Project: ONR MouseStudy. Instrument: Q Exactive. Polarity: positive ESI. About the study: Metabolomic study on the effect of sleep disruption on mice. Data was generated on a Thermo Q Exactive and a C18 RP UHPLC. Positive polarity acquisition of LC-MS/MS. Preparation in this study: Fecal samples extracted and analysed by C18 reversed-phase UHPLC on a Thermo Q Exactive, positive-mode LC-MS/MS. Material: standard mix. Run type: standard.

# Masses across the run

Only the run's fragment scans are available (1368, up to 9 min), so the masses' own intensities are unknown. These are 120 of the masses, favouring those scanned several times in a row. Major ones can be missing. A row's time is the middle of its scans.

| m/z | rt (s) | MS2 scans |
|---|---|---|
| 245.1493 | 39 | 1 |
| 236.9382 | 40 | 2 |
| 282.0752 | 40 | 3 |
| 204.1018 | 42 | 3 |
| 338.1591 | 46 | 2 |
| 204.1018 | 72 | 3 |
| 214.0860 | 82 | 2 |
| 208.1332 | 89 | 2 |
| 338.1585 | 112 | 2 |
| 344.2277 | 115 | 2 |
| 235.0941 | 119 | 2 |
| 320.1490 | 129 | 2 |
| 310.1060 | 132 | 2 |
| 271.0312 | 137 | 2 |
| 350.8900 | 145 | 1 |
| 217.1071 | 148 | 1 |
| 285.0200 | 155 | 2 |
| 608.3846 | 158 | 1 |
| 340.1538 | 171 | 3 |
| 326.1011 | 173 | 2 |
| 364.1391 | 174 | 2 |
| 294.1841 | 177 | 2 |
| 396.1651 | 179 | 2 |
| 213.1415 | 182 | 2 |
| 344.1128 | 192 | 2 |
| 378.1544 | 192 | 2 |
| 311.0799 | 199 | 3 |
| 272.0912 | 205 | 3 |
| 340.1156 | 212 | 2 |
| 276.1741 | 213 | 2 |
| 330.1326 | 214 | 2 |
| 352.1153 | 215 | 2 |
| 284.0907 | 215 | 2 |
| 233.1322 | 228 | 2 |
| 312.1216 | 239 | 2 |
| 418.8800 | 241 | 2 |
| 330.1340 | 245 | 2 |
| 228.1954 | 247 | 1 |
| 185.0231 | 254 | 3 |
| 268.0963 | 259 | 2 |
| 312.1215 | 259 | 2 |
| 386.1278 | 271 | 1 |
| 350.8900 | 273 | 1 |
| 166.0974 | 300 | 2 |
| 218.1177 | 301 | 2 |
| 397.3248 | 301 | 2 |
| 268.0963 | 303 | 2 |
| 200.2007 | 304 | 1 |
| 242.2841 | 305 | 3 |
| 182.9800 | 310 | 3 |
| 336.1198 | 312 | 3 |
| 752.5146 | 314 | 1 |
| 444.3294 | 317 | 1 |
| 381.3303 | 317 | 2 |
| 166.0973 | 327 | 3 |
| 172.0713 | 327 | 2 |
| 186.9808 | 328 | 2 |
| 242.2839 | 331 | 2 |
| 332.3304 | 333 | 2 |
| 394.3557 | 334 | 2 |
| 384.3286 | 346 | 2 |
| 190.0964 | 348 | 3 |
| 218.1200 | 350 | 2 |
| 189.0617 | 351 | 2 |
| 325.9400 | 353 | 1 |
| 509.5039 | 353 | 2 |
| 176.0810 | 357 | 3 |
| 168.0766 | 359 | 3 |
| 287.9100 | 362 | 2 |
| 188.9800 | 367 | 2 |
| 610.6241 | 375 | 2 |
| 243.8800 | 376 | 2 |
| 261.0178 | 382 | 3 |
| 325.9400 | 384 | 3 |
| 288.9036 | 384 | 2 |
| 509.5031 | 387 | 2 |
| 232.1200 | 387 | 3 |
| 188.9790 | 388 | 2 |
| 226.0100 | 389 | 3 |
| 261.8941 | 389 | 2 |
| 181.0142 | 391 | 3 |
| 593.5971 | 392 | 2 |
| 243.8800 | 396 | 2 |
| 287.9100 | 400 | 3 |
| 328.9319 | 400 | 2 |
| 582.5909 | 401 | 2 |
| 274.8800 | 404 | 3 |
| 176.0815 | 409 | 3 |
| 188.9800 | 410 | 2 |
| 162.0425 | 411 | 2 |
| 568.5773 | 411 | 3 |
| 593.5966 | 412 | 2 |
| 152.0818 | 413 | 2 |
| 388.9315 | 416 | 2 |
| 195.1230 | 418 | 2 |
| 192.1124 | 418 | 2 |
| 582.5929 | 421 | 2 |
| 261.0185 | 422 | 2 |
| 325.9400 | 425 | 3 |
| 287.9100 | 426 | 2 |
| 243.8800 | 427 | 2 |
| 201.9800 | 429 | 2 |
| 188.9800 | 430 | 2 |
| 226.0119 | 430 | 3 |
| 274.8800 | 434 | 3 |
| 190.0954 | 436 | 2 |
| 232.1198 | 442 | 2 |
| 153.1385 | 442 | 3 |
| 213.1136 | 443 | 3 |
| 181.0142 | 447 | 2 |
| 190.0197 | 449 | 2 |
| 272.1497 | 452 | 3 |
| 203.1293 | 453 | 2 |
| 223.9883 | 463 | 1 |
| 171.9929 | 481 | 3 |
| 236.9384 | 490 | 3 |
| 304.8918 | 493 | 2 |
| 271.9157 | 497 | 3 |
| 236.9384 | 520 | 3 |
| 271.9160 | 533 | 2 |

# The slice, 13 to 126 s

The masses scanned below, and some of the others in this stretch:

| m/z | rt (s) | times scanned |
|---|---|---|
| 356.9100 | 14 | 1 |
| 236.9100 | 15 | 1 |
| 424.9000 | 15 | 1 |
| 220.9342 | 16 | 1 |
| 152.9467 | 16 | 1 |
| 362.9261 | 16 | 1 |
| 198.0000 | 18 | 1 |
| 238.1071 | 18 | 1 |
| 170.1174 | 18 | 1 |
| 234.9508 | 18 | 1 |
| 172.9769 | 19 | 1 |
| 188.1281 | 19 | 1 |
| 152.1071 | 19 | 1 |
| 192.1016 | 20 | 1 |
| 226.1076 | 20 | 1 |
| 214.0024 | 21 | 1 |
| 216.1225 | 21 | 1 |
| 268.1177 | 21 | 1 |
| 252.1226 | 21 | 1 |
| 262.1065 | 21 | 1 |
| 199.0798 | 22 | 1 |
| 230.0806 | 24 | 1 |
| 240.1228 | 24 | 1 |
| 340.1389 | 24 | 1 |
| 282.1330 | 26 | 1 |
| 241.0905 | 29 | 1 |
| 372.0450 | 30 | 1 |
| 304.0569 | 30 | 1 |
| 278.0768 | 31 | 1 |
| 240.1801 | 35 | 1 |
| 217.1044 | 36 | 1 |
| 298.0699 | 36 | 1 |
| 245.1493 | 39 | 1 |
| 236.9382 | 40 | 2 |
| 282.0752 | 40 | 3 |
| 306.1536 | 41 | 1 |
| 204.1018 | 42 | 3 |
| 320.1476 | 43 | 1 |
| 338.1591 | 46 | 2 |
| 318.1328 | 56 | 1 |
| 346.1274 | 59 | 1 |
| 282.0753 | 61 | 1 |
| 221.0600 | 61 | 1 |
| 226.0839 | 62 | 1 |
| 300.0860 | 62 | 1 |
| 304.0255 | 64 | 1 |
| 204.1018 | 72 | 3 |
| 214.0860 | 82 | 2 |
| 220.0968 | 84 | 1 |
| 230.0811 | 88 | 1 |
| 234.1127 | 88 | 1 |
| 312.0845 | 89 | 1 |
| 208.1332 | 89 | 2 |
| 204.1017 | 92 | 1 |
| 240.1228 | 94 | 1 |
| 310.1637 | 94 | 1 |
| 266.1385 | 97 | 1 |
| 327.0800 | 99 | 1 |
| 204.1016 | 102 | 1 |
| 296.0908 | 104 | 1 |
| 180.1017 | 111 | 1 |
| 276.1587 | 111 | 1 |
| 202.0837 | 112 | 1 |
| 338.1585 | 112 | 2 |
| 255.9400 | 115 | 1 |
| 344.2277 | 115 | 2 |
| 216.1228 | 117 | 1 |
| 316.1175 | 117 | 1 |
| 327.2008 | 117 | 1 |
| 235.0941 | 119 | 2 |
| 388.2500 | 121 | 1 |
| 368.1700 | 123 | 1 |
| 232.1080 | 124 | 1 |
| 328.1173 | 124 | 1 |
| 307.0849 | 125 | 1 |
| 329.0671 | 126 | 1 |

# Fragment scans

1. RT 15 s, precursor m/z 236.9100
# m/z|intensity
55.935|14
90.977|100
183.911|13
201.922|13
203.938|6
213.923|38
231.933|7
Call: Likely inorganic or metal-containing ion. (p = 0.80)

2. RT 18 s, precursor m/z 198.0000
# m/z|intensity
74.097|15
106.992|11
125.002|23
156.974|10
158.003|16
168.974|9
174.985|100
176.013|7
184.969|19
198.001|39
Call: Unassigned.

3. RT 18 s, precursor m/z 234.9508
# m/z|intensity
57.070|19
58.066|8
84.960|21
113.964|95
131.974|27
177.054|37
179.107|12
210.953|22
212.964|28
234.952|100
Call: Likely inorganic or metal-containing ion. (p = 0.65)

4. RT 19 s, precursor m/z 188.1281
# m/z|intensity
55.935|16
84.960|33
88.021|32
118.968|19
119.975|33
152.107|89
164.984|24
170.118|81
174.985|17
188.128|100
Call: C9H18NO3+; most likely C9H17NO3 as [M+H]+. No structure assigned.

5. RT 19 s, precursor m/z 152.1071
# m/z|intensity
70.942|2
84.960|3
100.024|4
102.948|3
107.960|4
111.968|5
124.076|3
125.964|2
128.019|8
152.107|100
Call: Best ion formula, uncertain: C9H14NO+. This ion alone may not settle the call.

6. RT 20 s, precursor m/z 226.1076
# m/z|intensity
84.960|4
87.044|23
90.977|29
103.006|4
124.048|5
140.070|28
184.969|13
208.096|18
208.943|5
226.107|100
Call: Best ion formula, uncertain: C11H16NO4+. This ion alone may not settle the call. (p = 0.74).
Peak assignments:
- m/z 87.044 C4H7O2+
- m/z 140.070 C7H10NO2+ loss of C4H6O2
- m/z 208.096 C11H14NO3+ loss of H2O
- m/z 226.107 C11H16NO4+ precursor

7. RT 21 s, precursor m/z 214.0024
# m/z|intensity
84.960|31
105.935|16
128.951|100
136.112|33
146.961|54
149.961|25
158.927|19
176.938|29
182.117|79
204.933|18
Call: Likely inorganic or metal-containing ion. (p = 0.80)

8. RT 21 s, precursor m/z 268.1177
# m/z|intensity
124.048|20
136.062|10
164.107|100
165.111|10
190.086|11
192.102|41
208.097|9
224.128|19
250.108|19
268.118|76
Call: C13H18NO5+; most likely C13H17NO5 as [M+H]+. No structure assigned. (p = 0.95).
Peak assignments:
- m/z 164.107 C10H14NO+
- m/z 190.086 C11H12NO2+ loss of C2H6O3
- m/z 192.102 C11H14NO2+ loss of C2H4O3
- m/z 208.097 C11H14NO3+ loss of C2H4O2
- m/z 224.128 C12H18NO3+ loss of CO2
- m/z 250.108 C13H16NO4+ loss of H2O
- m/z 268.118 C13H18NO5+ precursor

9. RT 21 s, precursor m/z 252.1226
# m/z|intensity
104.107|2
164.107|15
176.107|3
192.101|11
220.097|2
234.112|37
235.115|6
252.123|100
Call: C13H18NO4+; most likely C13H17NO4 as [M+H]+. No structure assigned. (p = 0.95).
Candidates for C13H17NO4 [M+H]+, with the chance of each:
- 5% methyl 2-hydroxy-2-(3-morpholin-4-ylphenyl)acetate, COC(=O)C(O)c1cccc(N2CCOCC2)c1
- 5% methyl 2-hydroxy-2-(2-morpholin-4-ylphenyl)acetate, COC(=O)C(O)c1ccccc1N1CCOCC1
- 90% other
Peak assignments:
- m/z 104.107 C5H14NO+
- m/z 164.107 C10H14NO+ loss of C3H4O3
- m/z 176.107 C11H14NO+ loss of C2H4O3
- m/z 192.101 C11H14NO2+ loss of C2H4O2
- m/z 220.097 C12H14NO3+ loss of CH4O
- m/z 234.112 C13H16NO3+ loss of H2O
- m/z 252.123 C13H18NO4+ precursor

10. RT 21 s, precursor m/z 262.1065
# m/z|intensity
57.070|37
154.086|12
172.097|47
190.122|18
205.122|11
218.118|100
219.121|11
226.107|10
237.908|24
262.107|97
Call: C14H16NO4+; most likely C14H15NO4 as [M+H]+. No structure assigned. (p = 0.87).
Candidates for C14H15NO4 [M+H]+, with the chance of each:
- 49% C=C1CCn2c1cc1c(c2=O)COC(=O)C1(O)CC
- 6% CCC1(C)C(=O)OCc2c1cc1n(c2=O)CCC1=O
- 45% other
Peak assignments:
- m/z 57.070 C4H9+
- m/z 154.086 C8H12NO2+
- m/z 190.122 C12H16NO+ loss of C2O3
- m/z 218.118 C13H16NO2+ loss of CO2
- m/z 262.107 C14H16NO4+ precursor

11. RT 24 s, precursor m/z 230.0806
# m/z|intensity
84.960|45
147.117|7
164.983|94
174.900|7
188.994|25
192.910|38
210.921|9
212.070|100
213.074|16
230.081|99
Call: Best ion formula, uncertain: C13H12NO3+. The call may need more than this one scan.

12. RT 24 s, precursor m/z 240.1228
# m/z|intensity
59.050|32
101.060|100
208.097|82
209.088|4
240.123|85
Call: C12H18NO4+; most likely C12H17NO4 as [M+H]+. No structure assigned. This scan alone may not settle the call. (p = 0.86).
Candidates for C12H17NO4 [M+H]+, with the chance of each:
- 7% CN=CC1=C(O)CC(C)(C)C(C(=O)OC)C1=O
- 3% COC(=O)C1C(=O)C(C(C)=N)=C(O)CC1(C)C
- 90% other
Peak assignments:
- m/z 59.050 C3H7O+
- m/z 101.060 C5H9O2+
- m/z 208.097 C11H14NO3+ loss of CH4O
- m/z 240.123 C12H18NO4+ precursor

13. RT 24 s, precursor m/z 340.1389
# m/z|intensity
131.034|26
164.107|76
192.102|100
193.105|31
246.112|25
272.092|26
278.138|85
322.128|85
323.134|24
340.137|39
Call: Best ion formula, uncertain: C16H22NO7+. (p = 0.65).
Peak assignments:
- m/z 131.034 C5H7O4+
- m/z 164.107 C10H14NO+
- m/z 192.102 C11H14NO2+
- m/z 246.112 C14H16NO3+ loss of C2H6O4
- m/z 272.092 C15H14NO4+
- m/z 278.138 C15H20NO4+ loss of CH2O3
- m/z 322.128 C16H20NO6+ loss of H2O
- m/z 340.137 C16H22NO7+ precursor

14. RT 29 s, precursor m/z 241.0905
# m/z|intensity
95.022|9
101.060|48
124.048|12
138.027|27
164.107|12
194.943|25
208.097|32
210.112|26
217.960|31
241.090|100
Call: Unknown.

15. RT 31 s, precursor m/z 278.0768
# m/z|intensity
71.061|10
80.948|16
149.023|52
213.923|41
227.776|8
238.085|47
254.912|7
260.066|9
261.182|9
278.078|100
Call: Mass differences fit H2O to 260.066. Small ions: 71.061 C3H7N2+.

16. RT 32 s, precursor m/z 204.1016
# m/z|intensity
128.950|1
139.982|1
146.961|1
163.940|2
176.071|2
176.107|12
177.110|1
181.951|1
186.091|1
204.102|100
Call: Best ion formula, uncertain: C12H14NO2+. (p = 0.67).
Peak assignments:
- m/z 176.071 C10H10NO2+ loss of C2H4
- m/z 176.107 C11H14NO+ loss of CO
- m/z 186.091 C12H12NO+ loss of H2O
- m/z 204.102 C12H14NO2+ precursor

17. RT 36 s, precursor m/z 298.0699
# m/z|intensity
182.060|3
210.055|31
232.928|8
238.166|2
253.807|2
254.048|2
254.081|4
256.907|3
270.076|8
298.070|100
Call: Mass differences fit CO to 270.076, CO2 to 254.081. Candidate ion formulas, none certain: C16H12NO5+, score 0.70. If C16H12NO5+: assigned ions: 270.076 C15H12NO4+, 254.081 C15H12NO3+, 210.055 C13H8NO2+, 182.060 C12H8NO+.

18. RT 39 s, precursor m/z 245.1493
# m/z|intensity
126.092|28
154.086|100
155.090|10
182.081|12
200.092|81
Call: Ion formula C11H21N2O4+; adduct and structure open. (p = 0.99).
Peak assignments:
- m/z 126.092 C7H12NO+
- m/z 154.086 C8H12NO2+ loss of C3H9NO2
- m/z 182.081 C9H12NO3+
- m/z 200.092 C9H14NO4+ loss of C2H7N

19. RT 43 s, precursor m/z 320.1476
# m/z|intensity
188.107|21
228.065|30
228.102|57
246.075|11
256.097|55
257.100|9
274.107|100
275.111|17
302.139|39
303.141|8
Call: C17H22NO5+; most likely C17H21NO5 as [M+H]+. No structure assigned. (p = 0.89).
Peak assignments:
- m/z 188.107 C12H14NO+
- m/z 228.102 C14H14NO2+ loss of C3H8O3
- m/z 256.097 C15H14NO3+
- m/z 274.107 C15H16NO4+ loss of C2H6O
- m/z 302.139 C17H20NO4+ loss of H2O

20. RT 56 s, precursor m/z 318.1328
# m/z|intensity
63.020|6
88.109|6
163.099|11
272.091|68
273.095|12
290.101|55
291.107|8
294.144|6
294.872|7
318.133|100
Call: C17H20NO5+; most likely C17H19NO5 as [M+H]+. No structure assigned. (p = 0.85).
Peak assignments:
- m/z 163.099 C10H13NO+•
- m/z 272.091 C15H14NO4+ loss of C2H6O
- m/z 290.101 C15H16NO5+ loss of C2H4
- m/z 318.133 C17H20NO5+ precursor

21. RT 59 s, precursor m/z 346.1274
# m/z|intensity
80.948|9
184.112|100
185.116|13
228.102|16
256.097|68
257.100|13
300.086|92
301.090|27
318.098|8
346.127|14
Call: C18H20NO6+; most likely C18H19NO6 as [M+H]+. No structure assigned. (p = 0.77).
Peak assignments:
- m/z 184.112 C13H14N+
- m/z 228.102 C14H14NO2+
- m/z 256.097 C15H14NO3+ loss of C3H6O3
- m/z 300.086 C16H14NO5+ loss of C2H6O
- m/z 318.098 C16H16NO6+ loss of C2H4
- m/z 346.127 C18H20NO6+ precursor

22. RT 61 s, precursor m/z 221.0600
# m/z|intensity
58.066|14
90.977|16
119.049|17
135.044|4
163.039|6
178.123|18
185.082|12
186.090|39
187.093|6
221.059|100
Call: Small ions: 58.066 C3H8N+.

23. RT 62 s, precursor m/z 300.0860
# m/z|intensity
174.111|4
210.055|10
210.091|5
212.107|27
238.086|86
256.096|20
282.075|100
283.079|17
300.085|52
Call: Ion formula C16H14NO5+; adduct and structure open. (p = 0.96).
Peak assignments:
- m/z 210.055 C13H8NO2+ loss of C3H6O3
- m/z 210.091 C14H12NO+ loss of C2H2O4
- m/z 212.107 C14H14NO+ loss of C2O4
- m/z 238.086 C15H12NO2+ loss of CH2O3
- m/z 256.096 C15H14NO3+ loss of CO2
- m/z 282.075 C16H12NO4+ loss of H2O
- m/z 300.085 C16H14NO5+ precursor

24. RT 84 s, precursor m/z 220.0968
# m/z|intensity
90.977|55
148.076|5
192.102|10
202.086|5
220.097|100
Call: Best ion formula, uncertain: C12H14NO3+.

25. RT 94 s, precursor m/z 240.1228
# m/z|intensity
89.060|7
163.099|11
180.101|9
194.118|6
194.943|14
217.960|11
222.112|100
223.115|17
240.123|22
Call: C12H18NO4+; most likely C12H17NO4 as [M+H]+. No structure assigned. (p = 0.96).
Peak assignments:
- m/z 89.060 C4H9O2+
- m/z 163.099 C10H13NO+•
- m/z 180.101 C10H14NO2+ loss of C2H4O2
- m/z 194.118 C11H16NO2+ loss of CH2O2
- m/z 222.112 C12H16NO3+ loss of H2O
- m/z 240.123 C12H18NO4+ precursor

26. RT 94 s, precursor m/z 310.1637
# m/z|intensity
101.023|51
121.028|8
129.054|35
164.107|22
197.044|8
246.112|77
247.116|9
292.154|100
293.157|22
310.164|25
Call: Ion formula C16H24NO5+; adduct and structure open. (p = 0.99).
Peak assignments:
- m/z 101.023 C4H5O3+
- m/z 121.028 C7H5O2+
- m/z 129.054 C6H9O3+
- m/z 164.107 C10H14NO+
- m/z 197.044 C9H9O5+
- m/z 246.112 C14H16NO3+
- m/z 292.154 C16H22NO4+ loss of H2O
- m/z 310.164 C16H24NO5+ precursor

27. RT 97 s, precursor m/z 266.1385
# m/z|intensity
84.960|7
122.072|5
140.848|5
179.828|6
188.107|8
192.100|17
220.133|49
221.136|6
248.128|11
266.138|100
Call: Ion formula C14H20NO4+; adduct and structure open. (p = 1.00).
Peak assignments:
- m/z 122.072 C8H10O+•
- m/z 188.107 C12H14NO+ loss of C2H6O3
- m/z 220.133 C13H18NO2+ loss of CH2O2
- m/z 248.128 C14H18NO3+ loss of H2O
- m/z 266.138 C14H20NO4+ precursor

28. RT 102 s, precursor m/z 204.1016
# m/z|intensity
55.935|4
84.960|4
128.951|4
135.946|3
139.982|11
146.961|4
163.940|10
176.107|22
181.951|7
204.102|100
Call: Best ion formula, uncertain: C12H14NO2+. This ion alone may not settle the call.

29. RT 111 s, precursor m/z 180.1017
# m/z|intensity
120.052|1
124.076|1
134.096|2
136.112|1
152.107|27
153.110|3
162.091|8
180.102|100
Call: Ion formula C10H14NO2+; adduct and structure open. (p = 1.00).
Peak assignments:
- m/z 124.076 C7H10NO+ loss of C3H4O
- m/z 134.096 C9H12N+ loss of CH2O2
- m/z 136.112 C9H14N+ loss of CO2
- m/z 152.107 C9H14NO+ loss of CO
- m/z 162.091 C10H12NO+ loss of H2O
- m/z 180.102 C10H14NO2+ precursor

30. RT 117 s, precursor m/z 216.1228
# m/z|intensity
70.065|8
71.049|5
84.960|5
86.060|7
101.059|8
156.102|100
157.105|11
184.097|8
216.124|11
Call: C10H18NO4+; most likely C10H17NO4 as [M+H]+. No structure assigned. (p = 0.94).
Peak assignments:
- m/z 70.065 C4H8N+
- m/z 71.049 C4H7O+
- m/z 86.060 C4H8NO+
- m/z 101.059 C5H9O2+
- m/z 156.102 C8H14NO2+ loss of C2H4O2
- m/z 184.097 C9H14NO3+ loss of CH4O
- m/z 216.124 C10H18NO4+ precursor

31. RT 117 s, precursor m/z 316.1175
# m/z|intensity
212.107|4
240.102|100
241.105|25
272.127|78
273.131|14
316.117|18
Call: Best ion formula, uncertain: C17H18NO5+. (p = 0.52).
Peak assignments:
- m/z 212.107 C14H14NO+
- m/z 240.102 C15H14NO2+ loss of C2H4O3
- m/z 272.127 C16H18NO3+ loss of CO2
- m/z 316.117 C17H18NO5+ precursor

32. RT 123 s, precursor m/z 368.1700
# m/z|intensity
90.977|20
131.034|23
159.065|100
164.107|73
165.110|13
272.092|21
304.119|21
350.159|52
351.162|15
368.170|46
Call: C18H26NO7+; most likely C18H25NO7 as [M+H]+. No structure assigned. (p = 0.84).
Peak assignments:
- m/z 131.034 C5H7O4+
- m/z 159.065 C7H11O4+
- m/z 164.107 C10H14NO+
- m/z 272.092 C15H14NO4+
- m/z 304.119 C16H18NO5+
- m/z 350.159 C18H24NO6+ loss of H2O
- m/z 368.170 C18H26NO7+ precursor

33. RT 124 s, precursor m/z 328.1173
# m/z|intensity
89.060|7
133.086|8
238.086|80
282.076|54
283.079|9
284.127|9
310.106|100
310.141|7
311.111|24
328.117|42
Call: C18H18NO5+; most likely C18H17NO5 as [M+H]+. No structure assigned. (p = 0.96).
Peak assignments:
- m/z 238.086 C15H12NO2+ loss of C3H6O3
- m/z 282.076 C16H12NO4+ loss of C2H6O
- m/z 284.127 C17H18NO3+ loss of CO2
- m/z 310.106 C18H16NO4+ loss of H2O
- m/z 328.117 C18H18NO5+ precursor

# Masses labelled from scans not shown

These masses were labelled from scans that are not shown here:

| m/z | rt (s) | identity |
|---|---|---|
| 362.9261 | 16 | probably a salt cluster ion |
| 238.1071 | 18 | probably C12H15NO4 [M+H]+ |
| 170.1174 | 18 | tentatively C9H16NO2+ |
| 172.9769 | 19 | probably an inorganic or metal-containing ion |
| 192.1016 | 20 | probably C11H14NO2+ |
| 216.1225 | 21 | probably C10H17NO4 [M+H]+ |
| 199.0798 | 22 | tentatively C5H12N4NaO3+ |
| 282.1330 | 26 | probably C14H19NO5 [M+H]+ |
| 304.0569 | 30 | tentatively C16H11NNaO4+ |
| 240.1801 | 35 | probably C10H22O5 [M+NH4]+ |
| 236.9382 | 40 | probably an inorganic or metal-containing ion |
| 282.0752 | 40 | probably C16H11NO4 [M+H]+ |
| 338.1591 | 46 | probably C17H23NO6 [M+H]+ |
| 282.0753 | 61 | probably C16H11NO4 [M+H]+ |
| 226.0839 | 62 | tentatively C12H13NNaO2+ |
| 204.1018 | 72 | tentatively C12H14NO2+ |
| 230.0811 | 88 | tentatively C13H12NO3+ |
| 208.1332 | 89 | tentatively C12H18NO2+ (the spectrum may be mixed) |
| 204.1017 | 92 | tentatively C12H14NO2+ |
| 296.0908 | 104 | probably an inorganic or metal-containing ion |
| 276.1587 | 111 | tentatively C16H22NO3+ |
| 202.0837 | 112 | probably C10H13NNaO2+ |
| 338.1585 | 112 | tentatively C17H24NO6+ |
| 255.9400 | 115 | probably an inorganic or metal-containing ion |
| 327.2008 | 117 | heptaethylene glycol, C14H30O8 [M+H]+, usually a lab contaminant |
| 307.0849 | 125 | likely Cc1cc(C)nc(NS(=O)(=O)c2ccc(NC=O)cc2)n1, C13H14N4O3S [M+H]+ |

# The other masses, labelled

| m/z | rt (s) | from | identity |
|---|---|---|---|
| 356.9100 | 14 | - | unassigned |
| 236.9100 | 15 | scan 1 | probably an inorganic or metal-containing ion |
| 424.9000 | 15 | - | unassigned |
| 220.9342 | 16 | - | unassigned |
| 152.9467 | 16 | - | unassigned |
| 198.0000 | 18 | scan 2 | unassigned |
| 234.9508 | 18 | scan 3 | probably an inorganic or metal-containing ion |
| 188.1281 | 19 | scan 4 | probably C9H17NO3 [M+H]+ |
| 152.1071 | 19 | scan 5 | tentatively C9H14NO+ |
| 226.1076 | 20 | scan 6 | tentatively C11H16NO4+ |
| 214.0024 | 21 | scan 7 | probably an inorganic or metal-containing ion |
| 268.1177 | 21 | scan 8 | probably C13H17NO5 [M+H]+ |
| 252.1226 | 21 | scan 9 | probably C13H17NO4 [M+H]+ |
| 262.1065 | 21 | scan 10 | probably C14H15NO4 [M+H]+ |
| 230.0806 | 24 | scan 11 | tentatively C13H12NO3+ |
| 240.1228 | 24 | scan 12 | probably C12H17NO4 [M+H]+ |
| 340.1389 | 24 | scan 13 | tentatively C16H22NO7+ |
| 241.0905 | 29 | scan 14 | unassigned |
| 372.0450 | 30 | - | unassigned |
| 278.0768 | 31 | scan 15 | unassigned |
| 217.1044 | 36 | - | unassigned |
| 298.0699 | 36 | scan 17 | unassigned |
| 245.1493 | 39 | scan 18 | C11H21N2O4+ |
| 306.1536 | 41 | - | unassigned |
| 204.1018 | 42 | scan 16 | tentatively C12H14NO2+ |
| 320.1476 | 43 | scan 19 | probably C17H21NO5 [M+H]+ |
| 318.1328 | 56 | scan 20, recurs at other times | probably C17H19NO5 [M+H]+ (perhaps background, or a peak's tail) |
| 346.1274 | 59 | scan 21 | probably C18H19NO6 [M+H]+ |
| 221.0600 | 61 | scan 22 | unassigned |
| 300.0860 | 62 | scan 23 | C16H14NO5+ |
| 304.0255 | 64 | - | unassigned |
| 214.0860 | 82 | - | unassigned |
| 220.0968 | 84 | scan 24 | tentatively C12H14NO3+ |
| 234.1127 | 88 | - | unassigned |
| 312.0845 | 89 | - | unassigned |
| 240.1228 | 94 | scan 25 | probably C12H17NO4 [M+H]+ |
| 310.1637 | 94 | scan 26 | C16H24NO5+ |
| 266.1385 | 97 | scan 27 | C14H20NO4+ |
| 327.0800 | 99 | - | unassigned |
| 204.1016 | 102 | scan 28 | tentatively C12H14NO2+ |
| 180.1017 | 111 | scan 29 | C10H14NO2+ |
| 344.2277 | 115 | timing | probably [M+NH4]+ of the molecule that gives 327.2008 (heptaethylene glycol), usually a lab contaminant |
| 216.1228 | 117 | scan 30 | probably C10H17NO4 [M+H]+ |
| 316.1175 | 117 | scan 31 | tentatively C17H18NO5+ |
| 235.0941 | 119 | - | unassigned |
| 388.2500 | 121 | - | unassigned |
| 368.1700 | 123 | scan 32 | probably C18H25NO7 [M+H]+ |
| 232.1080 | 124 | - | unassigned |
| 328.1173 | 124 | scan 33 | probably C18H17NO5 [M+H]+ |
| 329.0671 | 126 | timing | probably [M+Na]+ of the molecule that gives 307.0849 (likely Cc1cc(C)nc(NS(=O)(=O)c2ccc(NC=O)cc2)n1) |

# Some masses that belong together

- At 117 s, 2 masses probably come from one molecule, heptaethylene glycol (C14H30O8), usually a lab contaminant: 327.2008 [M+H]+ and 344.2277 [M+NH4]+.
- At 125 s, 2 masses probably come from one molecule, likely Cc1cc(C)nc(NS(=O)(=O)c2ccc(NC=O)cc2)n1 (C13H14N4O3S): 307.0849 [M+H]+ and 329.0671 [M+Na]+.